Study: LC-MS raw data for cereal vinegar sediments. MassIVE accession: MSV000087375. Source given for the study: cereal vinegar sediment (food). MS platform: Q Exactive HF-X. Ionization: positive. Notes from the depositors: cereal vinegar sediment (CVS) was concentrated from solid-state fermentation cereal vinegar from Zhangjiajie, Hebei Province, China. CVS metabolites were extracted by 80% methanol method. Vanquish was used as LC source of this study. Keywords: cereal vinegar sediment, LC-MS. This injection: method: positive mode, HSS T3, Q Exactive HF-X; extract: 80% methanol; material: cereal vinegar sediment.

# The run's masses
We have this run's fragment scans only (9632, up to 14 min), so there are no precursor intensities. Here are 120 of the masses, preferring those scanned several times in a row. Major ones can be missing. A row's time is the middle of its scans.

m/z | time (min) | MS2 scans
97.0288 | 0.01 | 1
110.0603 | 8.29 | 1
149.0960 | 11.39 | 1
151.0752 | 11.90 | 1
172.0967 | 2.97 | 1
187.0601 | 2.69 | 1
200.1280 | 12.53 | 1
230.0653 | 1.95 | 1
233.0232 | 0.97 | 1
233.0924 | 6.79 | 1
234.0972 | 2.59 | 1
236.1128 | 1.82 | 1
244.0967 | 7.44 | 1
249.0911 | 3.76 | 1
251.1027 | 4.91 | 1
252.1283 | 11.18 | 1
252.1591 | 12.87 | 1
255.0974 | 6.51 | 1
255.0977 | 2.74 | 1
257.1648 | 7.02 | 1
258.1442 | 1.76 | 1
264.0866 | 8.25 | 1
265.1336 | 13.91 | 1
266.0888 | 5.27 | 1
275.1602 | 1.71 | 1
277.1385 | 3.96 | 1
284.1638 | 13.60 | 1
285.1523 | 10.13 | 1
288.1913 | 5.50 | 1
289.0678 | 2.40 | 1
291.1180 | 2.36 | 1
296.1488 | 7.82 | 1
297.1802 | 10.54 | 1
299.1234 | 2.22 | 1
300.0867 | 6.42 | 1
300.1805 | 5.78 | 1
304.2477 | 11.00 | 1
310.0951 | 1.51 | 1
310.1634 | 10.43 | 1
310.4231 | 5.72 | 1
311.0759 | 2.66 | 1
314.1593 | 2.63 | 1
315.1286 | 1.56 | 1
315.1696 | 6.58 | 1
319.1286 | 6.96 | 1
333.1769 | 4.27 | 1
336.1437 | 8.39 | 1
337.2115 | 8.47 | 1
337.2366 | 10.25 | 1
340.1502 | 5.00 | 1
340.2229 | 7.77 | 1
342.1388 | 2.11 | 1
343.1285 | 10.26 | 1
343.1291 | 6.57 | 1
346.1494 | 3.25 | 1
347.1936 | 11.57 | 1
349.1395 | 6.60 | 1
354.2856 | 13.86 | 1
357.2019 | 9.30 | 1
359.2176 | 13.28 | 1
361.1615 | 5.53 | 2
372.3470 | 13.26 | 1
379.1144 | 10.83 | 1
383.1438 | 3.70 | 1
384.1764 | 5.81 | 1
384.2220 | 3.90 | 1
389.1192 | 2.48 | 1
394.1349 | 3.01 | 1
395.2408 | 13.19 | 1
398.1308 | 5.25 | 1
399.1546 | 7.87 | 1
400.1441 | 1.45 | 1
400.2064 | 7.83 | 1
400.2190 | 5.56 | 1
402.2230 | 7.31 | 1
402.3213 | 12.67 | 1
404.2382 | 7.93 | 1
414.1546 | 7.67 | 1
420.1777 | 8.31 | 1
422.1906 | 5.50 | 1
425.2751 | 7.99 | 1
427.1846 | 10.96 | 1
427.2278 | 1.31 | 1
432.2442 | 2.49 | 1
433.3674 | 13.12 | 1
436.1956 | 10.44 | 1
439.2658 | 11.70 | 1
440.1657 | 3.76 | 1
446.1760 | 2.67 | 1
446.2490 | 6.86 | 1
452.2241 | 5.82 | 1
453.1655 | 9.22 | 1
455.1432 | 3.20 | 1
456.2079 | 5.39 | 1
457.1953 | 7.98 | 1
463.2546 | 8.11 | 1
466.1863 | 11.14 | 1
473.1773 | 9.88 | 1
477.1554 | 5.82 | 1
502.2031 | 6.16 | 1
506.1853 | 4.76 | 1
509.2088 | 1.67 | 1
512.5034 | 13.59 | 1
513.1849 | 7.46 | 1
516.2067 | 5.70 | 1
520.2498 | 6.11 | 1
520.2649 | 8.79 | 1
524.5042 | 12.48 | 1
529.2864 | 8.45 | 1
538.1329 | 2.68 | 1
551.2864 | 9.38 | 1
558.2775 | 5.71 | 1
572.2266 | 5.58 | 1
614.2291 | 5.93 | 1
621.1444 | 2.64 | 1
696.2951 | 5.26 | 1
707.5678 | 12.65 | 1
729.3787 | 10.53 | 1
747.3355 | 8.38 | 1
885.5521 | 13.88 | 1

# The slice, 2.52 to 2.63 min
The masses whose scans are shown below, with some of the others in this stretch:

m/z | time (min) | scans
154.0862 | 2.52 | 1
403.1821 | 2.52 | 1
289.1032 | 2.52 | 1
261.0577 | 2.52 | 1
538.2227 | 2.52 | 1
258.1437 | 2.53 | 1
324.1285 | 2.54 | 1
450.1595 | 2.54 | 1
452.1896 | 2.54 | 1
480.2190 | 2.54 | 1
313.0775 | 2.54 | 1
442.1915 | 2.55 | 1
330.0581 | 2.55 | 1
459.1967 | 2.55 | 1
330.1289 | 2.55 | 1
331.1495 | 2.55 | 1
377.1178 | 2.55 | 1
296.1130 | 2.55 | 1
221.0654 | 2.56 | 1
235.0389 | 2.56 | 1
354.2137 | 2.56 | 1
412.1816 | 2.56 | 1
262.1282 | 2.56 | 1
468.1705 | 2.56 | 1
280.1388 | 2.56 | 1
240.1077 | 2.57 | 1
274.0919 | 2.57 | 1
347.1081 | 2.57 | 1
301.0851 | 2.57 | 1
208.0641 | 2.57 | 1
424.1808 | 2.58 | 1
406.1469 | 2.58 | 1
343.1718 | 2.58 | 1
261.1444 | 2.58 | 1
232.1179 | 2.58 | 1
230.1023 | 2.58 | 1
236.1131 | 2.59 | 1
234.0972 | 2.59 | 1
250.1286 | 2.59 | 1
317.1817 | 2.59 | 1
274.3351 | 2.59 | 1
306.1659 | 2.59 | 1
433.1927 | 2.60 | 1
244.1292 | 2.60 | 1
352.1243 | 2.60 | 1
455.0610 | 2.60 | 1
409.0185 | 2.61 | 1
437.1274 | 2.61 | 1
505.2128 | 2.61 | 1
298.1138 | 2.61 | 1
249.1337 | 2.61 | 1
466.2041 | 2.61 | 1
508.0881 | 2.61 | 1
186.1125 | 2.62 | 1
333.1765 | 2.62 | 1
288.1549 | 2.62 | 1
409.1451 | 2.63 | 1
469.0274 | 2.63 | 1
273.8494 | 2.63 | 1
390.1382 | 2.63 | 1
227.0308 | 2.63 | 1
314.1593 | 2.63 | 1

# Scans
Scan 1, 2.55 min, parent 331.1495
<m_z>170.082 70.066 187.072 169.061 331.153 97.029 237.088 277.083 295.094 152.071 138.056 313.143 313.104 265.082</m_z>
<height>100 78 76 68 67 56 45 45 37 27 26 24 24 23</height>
Tentative composition C14H23N2O7+. Estimated probability 0.52.
Peak assignments: 70.066 C4H8N+ | 97.029 C5H5O2+ | 138.056 C7H8NO2+ | 152.071 C8H10NO2+ | 169.061 C7H9N2O3+ | 170.082 C8H12NO3+ | 187.072 C7H11N2O4+ | 237.088 C11H13N2O4+ | 265.082 C12H13N2O5+ | 331.153 C14H23N2O7+ (precursor)

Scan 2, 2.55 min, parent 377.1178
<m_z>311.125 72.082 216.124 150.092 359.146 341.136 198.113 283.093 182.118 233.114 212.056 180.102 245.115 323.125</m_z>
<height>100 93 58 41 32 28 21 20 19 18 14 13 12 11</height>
Low-mass fragments fit 150.092 C9H12NO+, 72.082 C4H10N+. Ranked ion formulas (unconfirmed): C14H21N2O10+, score 0.13. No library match.

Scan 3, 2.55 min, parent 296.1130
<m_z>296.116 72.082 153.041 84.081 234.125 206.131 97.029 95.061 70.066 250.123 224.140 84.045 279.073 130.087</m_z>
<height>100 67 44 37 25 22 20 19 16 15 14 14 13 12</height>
Tentative composition C14H18NO6+. This spectrum alone may not be enough to confirm it. Estimated probability 0.62.
Peak assignments: 70.066 C4H8N+ | 72.082 C4H10N+ | 84.045 C4H6NO+ | 84.081 C5H10N+ | 97.029 C5H5O2+ | 130.087 C6H12NO2+ | 206.131 C13H18O2+• | 296.116 C14H18NO6+ (precursor)

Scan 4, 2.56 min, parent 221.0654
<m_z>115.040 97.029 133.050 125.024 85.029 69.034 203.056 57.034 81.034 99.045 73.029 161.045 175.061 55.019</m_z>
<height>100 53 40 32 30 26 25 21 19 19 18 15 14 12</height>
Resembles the [M+H]+ spectrum of Glucono-1,5-lactone (O=C1OC(CO)C(O)C(O)C1O, m/z 179.0550); the precursor differs by +C2H2O. Formula C8H12O7, [M+H]+. Treat the relationship as a lead only.
Peak assignments: 55.019 C3H3O+ | 57.034 C3H5O+ | 69.034 C4H5O+ | 73.029 C3H5O2+ | 81.034 C5H5O+ | 85.029 C4H5O2+ | 97.029 C5H5O2+ | 99.045 C5H7O2+ | 115.040 C5H7O3+ | 125.024 C6H5O3+ | 133.050 C5H9O4+ | 175.061 C7H11O5+

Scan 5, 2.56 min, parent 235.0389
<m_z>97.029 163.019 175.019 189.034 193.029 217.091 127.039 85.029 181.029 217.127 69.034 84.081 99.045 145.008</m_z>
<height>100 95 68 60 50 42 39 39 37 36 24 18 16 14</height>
Precursor loses C2H2O to 193.029, CH2O2 to 189.034, C2H4O2 to 175.019. Low-mass fragments fit 127.039 C6H7O3+, 99.045 C5H7O2+, 97.029 C5H5O2+, 85.029 C4H5O2+, 84.081 C5H10N+, 69.034 C4H5O+. Commonly read as 84.081 (lysine or pipecolate immonium), though other structures fit. No confident formula. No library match.

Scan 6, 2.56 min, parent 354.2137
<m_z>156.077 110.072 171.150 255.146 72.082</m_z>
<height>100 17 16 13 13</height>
[M+H]+ of C16H27N5O4; a weak lead is CC(C)C(N)C(=O)NC(C(=O)NC(Cc1cnc[nH]1)C(=O)O)C(C)C or something close to it. Estimated probability 0.52. Likely class: Polypeptides.
Candidates for C16H27N5O4 [M+H]+, with the chance of each: CC(C)C(N)C(=O)NC(C(=O)NC(Cc1cnc[nH]1)C(=O)O)C(C)C: 0.25 | other: 0.75
Peak assignments: 72.082 C4H10N+ | 110.072 C5H8N3+ | 156.077 C6H10N3O2+ | 171.150 C9H19N2O+ | 255.146 C11H19N4O3+

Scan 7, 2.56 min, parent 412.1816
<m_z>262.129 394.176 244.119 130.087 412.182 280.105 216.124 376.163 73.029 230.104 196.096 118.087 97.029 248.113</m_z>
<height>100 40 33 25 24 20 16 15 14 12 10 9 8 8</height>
Ion C16H30NO11+, likely [M+H]+ of C16H29NO11; structure open. Estimated probability 0.93. Likely class: Carboxylic acids and derivatives.
Peak assignments: 73.029 C3H5O2+ | 97.029 C5H5O2+ | 118.087 C5H12NO2+ | 130.087 C6H12NO2+ | 216.124 C10H18NO4+ | 230.104 C10H16NO5+ | 244.119 C11H18NO5+ | 262.129 C11H20NO6+ | 412.182 C16H30NO11+ (precursor)

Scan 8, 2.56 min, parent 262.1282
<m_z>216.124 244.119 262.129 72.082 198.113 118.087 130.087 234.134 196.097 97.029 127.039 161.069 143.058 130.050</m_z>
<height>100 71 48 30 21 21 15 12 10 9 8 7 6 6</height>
The ion is C11H20NO6+. Estimated probability 1.00. Likely class: Carboxylic acids and derivatives.
Peak assignments: 72.082 C4H10N+ | 97.029 C5H5O2+ | 118.087 C5H12NO2+ | 127.039 C6H7O3+ | 130.050 C5H8NO3+ | 130.087 C6H12NO2+ | 196.097 C10H14NO3+ | 198.113 C10H16NO3+ | 216.124 C10H18NO4+ | 234.134 C10H20NO5+ | 244.119 C11H18NO5+ | 262.129 C11H20NO6+ (precursor)

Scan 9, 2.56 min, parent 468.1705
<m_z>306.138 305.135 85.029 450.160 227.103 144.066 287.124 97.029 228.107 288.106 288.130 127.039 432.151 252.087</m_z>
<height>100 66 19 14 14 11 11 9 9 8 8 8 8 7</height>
Precursor loses C12H20O10 to 144.066. Low-mass fragments fit 144.066 C6H10NO3+, 127.039 C6H7O3+, 97.029 C5H5O2+, 85.029 C4H5O2+. No confident formula. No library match.

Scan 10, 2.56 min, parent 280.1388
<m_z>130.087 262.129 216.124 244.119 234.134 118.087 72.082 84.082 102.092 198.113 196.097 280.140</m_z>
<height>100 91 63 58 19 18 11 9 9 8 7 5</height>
Ion C11H22NO7+, likely [M+H]+ of C11H21NO7; structure open. Estimated probability 0.98. Likely class: Carboxylic acids and derivatives.
Candidates for C11H21NO7 [M+H]+, with the chance of each: N-(1-Deoxy-1-fructosyl)valine, CC(C)C(NCC1(O)OC(CO)C(O)C1O)C(=O)O: 0.16 | CC(C)C(NCC(=O)C(O)C(O)C(O)CO)C(=O)O: 0.08 | N-(1-deoxy-fructopyranos-1-yl)-valine betaine, CC(C)C(NCC1(O)OCC(O)C(O)C1O)C(=O)O: 0.07 | other: 0.69
Peak assignments: 72.082 C4H10N+ | 84.082 C5H10N+ | 102.092 C5H12NO+ | 118.087 C5H12NO2+ | 130.087 C6H12NO2+ | 196.097 C10H14NO3+ | 198.113 C10H16NO3+ | 216.124 C10H18NO4+ | 234.134 C10H20NO5+ | 244.119 C11H18NO5+ | 262.129 C11H20NO6+ | 280.140 C11H22NO7+ (precursor)

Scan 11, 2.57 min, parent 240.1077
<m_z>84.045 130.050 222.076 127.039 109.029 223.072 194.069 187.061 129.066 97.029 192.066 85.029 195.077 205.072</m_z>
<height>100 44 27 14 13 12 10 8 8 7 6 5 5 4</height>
Tentative composition C8H18NO7+. Estimated probability 0.64.
Peak assignments: 85.029 C4H5O2+ | 97.029 C5H5O2+ | 109.029 C6H5O2+ | 127.039 C6H7O3+ | 187.061 C8H11O5+ | 205.072 C8H13O6+

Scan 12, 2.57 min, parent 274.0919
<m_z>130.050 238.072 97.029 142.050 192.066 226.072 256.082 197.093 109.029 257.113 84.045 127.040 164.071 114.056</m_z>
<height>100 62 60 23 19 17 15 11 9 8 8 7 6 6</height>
The ion is C11H16NO7+. Estimated probability 0.99. Likely class: Carboxylic acids and derivatives.
Candidates for C11H17NO8 [M+H-H2O]+, with the chance of each: N-Fructosyl pyroglutamate, O=C(O)C1CCC(=O)N1CC1(O)OC(CO)C(O)C1O: 0.12 | O=C(O)C1CCC(=O)N1CC1(O)OCC(O)C(O)C1O: 0.07 | O=C(CN1C(=O)CCC1C(=O)O)C(O)C(O)C(O)CO: 0.04 | other: 0.77
Peak assignments: 84.045 C4H6NO+ | 97.029 C5H5O2+ | 109.029 C6H5O2+ | 114.056 C5H8NO2+ | 127.040 C6H7O3+ | 130.050 C5H8NO3+ | 142.050 C6H8NO3+ | 164.071 C9H10NO2+ | 192.066 C10H10NO3+ | 226.072 C10H12NO5+ | 238.072 C11H12NO5+ | 256.082 C11H14NO6+

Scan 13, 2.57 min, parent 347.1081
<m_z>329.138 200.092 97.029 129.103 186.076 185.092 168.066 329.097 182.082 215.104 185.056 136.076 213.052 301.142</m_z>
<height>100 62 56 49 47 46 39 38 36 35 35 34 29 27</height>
Precursor loses C6H10O5 to 185.056. Low-mass fragments fit 168.066 C8H10NO3+, 136.076 C8H10NO+, 129.103 C6H13N2O+, 97.029 C5H5O2+. Commonly read as 136.076 (tyrosine immonium), though other structures fit. No confident formula. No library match.

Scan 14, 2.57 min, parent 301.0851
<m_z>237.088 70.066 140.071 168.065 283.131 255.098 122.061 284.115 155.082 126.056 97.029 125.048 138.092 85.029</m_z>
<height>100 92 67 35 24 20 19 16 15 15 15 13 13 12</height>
Ranked ion formulas (unconfirmed): C12H17N2O5S+, score 0.61. The first would be C12H16N2O5S as [M+H]+. Assuming C12H17N2O5S+: assigned product ions: 255.098 C11H15N2O5+, 237.088 C11H13N2O4+, 168.065 C8H10NO3+, 155.082 C7H11N2O2+, 140.071 C7H10NO2+, 138.092 C8H12NO+, 126.056 C6H8NO2+, 122.061 C7H8NO+, 97.029 C5H5O2+, 85.029 C4H5O2+, 70.066 C4H8N+. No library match.

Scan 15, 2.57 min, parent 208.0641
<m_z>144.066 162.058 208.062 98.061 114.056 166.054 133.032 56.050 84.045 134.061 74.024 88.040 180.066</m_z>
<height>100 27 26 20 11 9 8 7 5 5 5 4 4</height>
The ion is C7H14NO4S+. Estimated probability 1.00. Likely class: Carboxylic acids and derivatives.
Peak assignments: 56.050 C3H6N+ | 74.024 C2H4NO2+ | 84.045 C4H6NO+ | 88.040 C3H6NO2+ | 98.061 C5H8NO+ | 114.056 C5H8NO2+ | 133.032 C5H9O2S+ | 144.066 C6H10NO3+ | 162.058 C6H12NO2S+ | 166.054 C5H12NO3S+

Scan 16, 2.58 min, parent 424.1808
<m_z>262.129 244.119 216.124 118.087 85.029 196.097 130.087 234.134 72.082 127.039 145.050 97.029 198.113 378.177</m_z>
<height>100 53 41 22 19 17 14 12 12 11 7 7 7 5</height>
The ion is C17H30NO11+. Estimated probability 1.00.
Peak assignments: 72.082 C4H10N+ | 85.029 C4H5O2+ | 97.029 C5H5O2+ | 118.087 C5H12NO2+ | 127.039 C6H7O3+ | 130.087 C6H12NO2+ | 145.050 C6H9O4+ | 196.097 C10H14NO3+ | 198.113 C10H16NO3+ | 216.124 C10H18NO4+ | 234.134 C10H20NO5+ | 244.119 C11H18NO5+ | 262.129 C11H20NO6+ | 378.177 C16H28NO9+

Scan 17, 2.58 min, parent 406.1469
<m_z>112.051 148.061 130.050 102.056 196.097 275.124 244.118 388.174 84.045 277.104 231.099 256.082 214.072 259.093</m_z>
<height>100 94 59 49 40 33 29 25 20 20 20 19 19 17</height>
Ranked ion formulas (unconfirmed): C16H20N7O6+, score 0.52. The first would be C16H19N7O6 as [M+H]+. Assuming C16H20N7O6+: fragment formulas: 259.093 C10H15N2O6+, 256.082 C11H14NO6+, 214.072 C9H12NO5+, 196.097 C10H14NO3+, 148.061 C5H10NO4+, 130.050 C5H8NO3+, 112.051 C4H6N3O+, 102.056 C4H8NO2+, 84.045 C4H6NO+. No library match.

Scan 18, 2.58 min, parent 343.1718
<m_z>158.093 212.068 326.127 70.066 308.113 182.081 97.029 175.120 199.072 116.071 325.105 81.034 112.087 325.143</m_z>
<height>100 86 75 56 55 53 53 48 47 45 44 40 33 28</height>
Tentative composition C13H23N6O5+. This spectrum alone may not be enough to confirm it. Estimated probability 0.57.
Peak assignments: 70.066 C4H8N+ | 81.034 C5H5O+ | 97.029 C5H5O2+ | 112.087 C5H10N3+ | 116.071 C5H10NO2+ | 158.093 C6H12N3O2+ | 175.120 C6H15N4O2+ | 182.081 C7H10N4O2+• | 199.072 C8H11N2O4+ | 212.068 C8H10N3O4+

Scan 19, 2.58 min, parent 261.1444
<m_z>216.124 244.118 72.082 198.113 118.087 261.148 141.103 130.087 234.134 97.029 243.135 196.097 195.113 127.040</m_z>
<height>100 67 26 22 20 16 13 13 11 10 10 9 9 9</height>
The ion is C11H21N2O5+. Estimated probability 0.96.
Peak assignments: 72.082 C4H10N+ | 97.029 C5H5O2+ | 118.087 C5H12NO2+ | 127.040 C6H7O3+ | 130.087 C6H12NO2+ | 141.103 C7H13N2O+ | 195.113 C10H15N2O2+ | 196.097 C10H14NO3+ | 198.113 C10H16NO3+ | 216.124 C10H18NO4+ | 234.134 C10H20NO5+ | 243.135 C11H19N2O4+ | 244.118 C11H18NO5+ | 261.148 C11H21N2O5+ (precursor)

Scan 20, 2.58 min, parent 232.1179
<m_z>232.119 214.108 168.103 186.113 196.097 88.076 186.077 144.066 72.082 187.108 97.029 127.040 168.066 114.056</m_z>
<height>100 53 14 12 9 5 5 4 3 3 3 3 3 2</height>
The ion is C10H18NO5+. Estimated probability 1.00.
Peak assignments: 72.082 C4H10N+ | 88.076 C4H10NO+ | 97.029 C5H5O2+ | 114.056 C5H8NO2+ | 127.040 C6H7O3+ | 144.066 C6H10NO3+ | 168.066 C8H10NO3+ | 168.103 C9H14NO2+ | 186.077 C8H12NO4+ | 186.113 C9H16NO3+ | 196.097 C10H14NO3+ | 214.108 C10H16NO4+ | 232.119 C10H18NO5+ (precursor)

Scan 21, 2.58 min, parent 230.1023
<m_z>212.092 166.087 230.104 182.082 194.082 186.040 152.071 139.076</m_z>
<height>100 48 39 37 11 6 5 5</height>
The ion is C10H16NO5+. Estimated probability 1.00.
Peak assignments: 139.076 C8H11O2+ | 152.071 C8H10NO2+ | 166.087 C9H12NO2+ | 182.082 C9H12NO3+ | 186.040 C7H8NO5+ | 194.082 C10H12NO3+ | 212.092 C10H14NO4+ | 230.104 C10H16NO5+ (precursor)

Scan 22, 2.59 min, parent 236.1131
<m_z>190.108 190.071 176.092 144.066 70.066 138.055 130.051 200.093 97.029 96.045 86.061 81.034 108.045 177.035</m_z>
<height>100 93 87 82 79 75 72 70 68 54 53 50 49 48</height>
Ion C9H18NO6+, likely [M+H]+ of C9H17NO6; structure open. Estimated probability 0.95.
Peak assignments: 70.066 C4H8N+ | 81.034 C5H5O+ | 86.061 C4H8NO+ | 96.045 C5H6NO+ | 97.029 C5H5O2+ | 108.045 C6H6NO+ | 130.051 C5H8NO3+ | 138.055 C7H8NO2+ | 144.066 C6H10NO3+ | 176.092 C7H14NO4+ | 190.071 C7H12NO5+ | 190.108 C8H16NO4+ | 200.093 C9H14NO4+

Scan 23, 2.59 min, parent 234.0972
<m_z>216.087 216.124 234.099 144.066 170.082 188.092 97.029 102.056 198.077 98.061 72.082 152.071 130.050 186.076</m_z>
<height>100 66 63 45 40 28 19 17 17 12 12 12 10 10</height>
[M+H-H2O]+ of C9H17NO7; a weak lead is CC(NC(C=O)C(O)C(O)C(O)CO)C(=O)O or something close to it. Estimated probability 0.55.
Candidates for C9H17NO7 [M+H-H2O]+, with the chance of each: CC(NC(C=O)C(O)C(O)C(O)CO)C(=O)O: 0.35 | other: 0.65
Peak assignments: 72.082 C4H10N+ | 97.029 C5H5O2+ | 98.061 C5H8NO+ | 102.056 C4H8NO2+ | 130.050 C5H8NO3+ | 144.066 C6H10NO3+ | 152.071 C8H10NO2+ | 170.082 C8H12NO3+ | 186.076 C8H12NO4+ | 188.092 C8H14NO4+ | 198.077 C9H12NO4+ | 216.087 C9H14NO5+ | 234.099 C9H16NO6+ (precursor)

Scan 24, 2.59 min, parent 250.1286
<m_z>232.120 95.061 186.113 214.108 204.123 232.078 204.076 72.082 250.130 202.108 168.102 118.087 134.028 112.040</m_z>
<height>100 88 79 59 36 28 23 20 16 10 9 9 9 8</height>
Ion C10H20NO6+, likely [M+H]+ of C10H19NO6; structure open. Estimated probability 0.98. Likely class: Carboxylic acids and derivatives.
Peak assignments: 72.082 C4H10N+ | 112.040 C5H6NO2+ | 118.087 C5H12NO2+ | 168.102 C9H14NO2+ | 186.113 C9H16NO3+ | 202.108 C9H16NO4+ | 204.123 C9H18NO4+ | 214.108 C10H16NO4+ | 232.120 C10H18NO5+ | 250.130 C10H20NO6+ (precursor)

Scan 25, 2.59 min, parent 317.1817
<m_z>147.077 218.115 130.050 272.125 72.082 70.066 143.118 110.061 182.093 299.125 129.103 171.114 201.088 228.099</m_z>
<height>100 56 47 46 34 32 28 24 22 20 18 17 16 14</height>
Tentative composition C13H25N4O5+. Estimated probability 0.53.
Peak assignments: 70.066 C4H8N+ | 72.082 C4H10N+ | 110.061 C6H8NO+ | 129.103 C6H13N2O+ | 130.050 C5H8NO3+ | 143.118 C7H15N2O+ | 147.077 C5H11N2O3+ | 171.114 C8H15N2O2+ | 182.093 C8H12N3O2+ | 201.088 C8H13N2O4+ | 218.115 C8H16N3O4+ | 228.099 C9H14N3O4+ | 272.125 C11H18N3O5+

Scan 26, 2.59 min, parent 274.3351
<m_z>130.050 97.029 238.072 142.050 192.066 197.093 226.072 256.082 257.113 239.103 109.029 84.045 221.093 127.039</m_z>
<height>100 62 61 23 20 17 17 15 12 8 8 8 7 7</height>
No confident formula. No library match.

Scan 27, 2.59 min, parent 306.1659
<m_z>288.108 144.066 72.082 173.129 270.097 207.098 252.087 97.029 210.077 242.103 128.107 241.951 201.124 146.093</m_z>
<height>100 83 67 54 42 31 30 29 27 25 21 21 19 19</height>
The ion is C12H24N3O6+. Another ion of the same compound would help confirm this. Estimated probability 0.94.
Peak assignments: 72.082 C4H10N+ | 97.029 C5H5O2+ | 128.107 C7H14NO+ | 144.066 C6H10NO3+ | 146.093 C5H12N3O2+ | 173.129 C8H17N2O2+ | 201.124 C9H17N2O3+ | 207.098 C7H15N2O5+ | 210.077 C10H12NO4+ | 242.103 C11H16NO5+

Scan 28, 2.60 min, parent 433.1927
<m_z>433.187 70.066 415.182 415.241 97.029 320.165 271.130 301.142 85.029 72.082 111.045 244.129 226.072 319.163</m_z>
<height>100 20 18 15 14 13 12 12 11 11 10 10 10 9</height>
Low-mass fragments fit 111.045 C6H7O2+, 97.029 C5H5O2+, 85.029 C4H5O2+, 72.082 C4H10N+. No confident formula. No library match.

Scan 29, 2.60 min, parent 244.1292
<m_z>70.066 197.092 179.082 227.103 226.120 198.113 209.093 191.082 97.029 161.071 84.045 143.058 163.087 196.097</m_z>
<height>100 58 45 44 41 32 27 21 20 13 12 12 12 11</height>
Tentative composition C10H18N3O4+. Estimated probability 0.84.
Peak assignments: 70.066 C4H8N+ | 84.045 C4H6NO+ | 97.029 C5H5O2+ | 161.071 C9H9N2O+ | 163.087 C9H11N2O+ | 179.082 C9H11N2O2+ | 191.082 C10H11N2O2+ | 197.092 C9H13N2O3+ | 209.093 C10H13N2O3+ | 226.120 C10H16N3O3+ | 227.103 C10H15N2O4+

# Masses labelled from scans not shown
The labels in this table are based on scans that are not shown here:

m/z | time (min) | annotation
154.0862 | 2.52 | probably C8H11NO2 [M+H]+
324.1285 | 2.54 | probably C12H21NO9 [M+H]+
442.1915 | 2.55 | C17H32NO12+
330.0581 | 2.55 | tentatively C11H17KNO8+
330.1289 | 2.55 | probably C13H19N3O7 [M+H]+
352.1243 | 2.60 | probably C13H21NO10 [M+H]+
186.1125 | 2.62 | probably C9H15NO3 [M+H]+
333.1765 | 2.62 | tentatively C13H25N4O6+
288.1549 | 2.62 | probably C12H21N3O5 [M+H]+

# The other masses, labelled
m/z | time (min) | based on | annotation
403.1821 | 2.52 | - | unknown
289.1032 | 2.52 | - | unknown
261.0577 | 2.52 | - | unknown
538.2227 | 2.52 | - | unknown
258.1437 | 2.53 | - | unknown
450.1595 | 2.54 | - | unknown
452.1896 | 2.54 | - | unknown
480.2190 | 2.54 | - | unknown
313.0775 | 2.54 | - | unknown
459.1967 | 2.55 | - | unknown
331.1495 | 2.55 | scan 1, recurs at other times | tentatively C14H23N2O7+ (perhaps background, or a peak's tail)
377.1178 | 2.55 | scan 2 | unknown
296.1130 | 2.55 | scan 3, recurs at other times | tentatively C14H18NO6+ (perhaps background, or a peak's tail)
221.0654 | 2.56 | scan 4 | probably C8H12O7 [M+H]+
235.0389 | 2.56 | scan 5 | unknown
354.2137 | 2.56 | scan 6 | tentatively CC(C)C(N)C(=O)NC(C(=O)NC(Cc1cnc[nH]1)C(=O)O)C(C)C or an isomer, C16H27N5O4 [M+H]+
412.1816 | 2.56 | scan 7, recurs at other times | probably C16H29NO11 [M+H]+ (perhaps background, or a peak's tail)
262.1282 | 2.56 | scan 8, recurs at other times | C11H20NO6+ (perhaps background, or a peak's tail)
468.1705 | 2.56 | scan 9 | unknown
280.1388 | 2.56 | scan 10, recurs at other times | probably C11H21NO7 [M+H]+ (perhaps background, or a peak's tail)
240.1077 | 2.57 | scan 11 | tentatively C8H18NO7+
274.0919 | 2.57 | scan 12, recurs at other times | C11H16NO7+ (perhaps background, or a peak's tail)
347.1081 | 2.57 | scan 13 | unknown
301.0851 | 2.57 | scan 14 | unknown
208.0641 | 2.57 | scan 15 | C7H14NO4S+
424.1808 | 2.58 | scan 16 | C17H30NO11+
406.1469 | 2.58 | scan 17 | unknown
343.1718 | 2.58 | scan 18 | tentatively C13H23N6O5+
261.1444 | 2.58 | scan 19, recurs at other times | C11H21N2O5+ (perhaps background, or a peak's tail)
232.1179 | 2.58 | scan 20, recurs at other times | C10H18NO5+ (perhaps background, or a peak's tail)
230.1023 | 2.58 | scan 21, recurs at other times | C10H16NO5+ (perhaps background, or a peak's tail)
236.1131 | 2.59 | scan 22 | probably C9H17NO6 [M+H]+
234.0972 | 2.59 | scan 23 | tentatively CC(NC(C=O)C(O)C(O)C(O)CO)C(=O)O or an isomer, C9H17NO7 [M+H-H2O]+
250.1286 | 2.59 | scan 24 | probably C10H19NO6 [M+H]+
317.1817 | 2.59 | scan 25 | tentatively C13H25N4O5+
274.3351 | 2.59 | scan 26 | unknown
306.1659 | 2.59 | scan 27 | probably C12H24N3O6+
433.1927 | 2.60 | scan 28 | unknown
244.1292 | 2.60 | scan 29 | tentatively C10H18N3O4+
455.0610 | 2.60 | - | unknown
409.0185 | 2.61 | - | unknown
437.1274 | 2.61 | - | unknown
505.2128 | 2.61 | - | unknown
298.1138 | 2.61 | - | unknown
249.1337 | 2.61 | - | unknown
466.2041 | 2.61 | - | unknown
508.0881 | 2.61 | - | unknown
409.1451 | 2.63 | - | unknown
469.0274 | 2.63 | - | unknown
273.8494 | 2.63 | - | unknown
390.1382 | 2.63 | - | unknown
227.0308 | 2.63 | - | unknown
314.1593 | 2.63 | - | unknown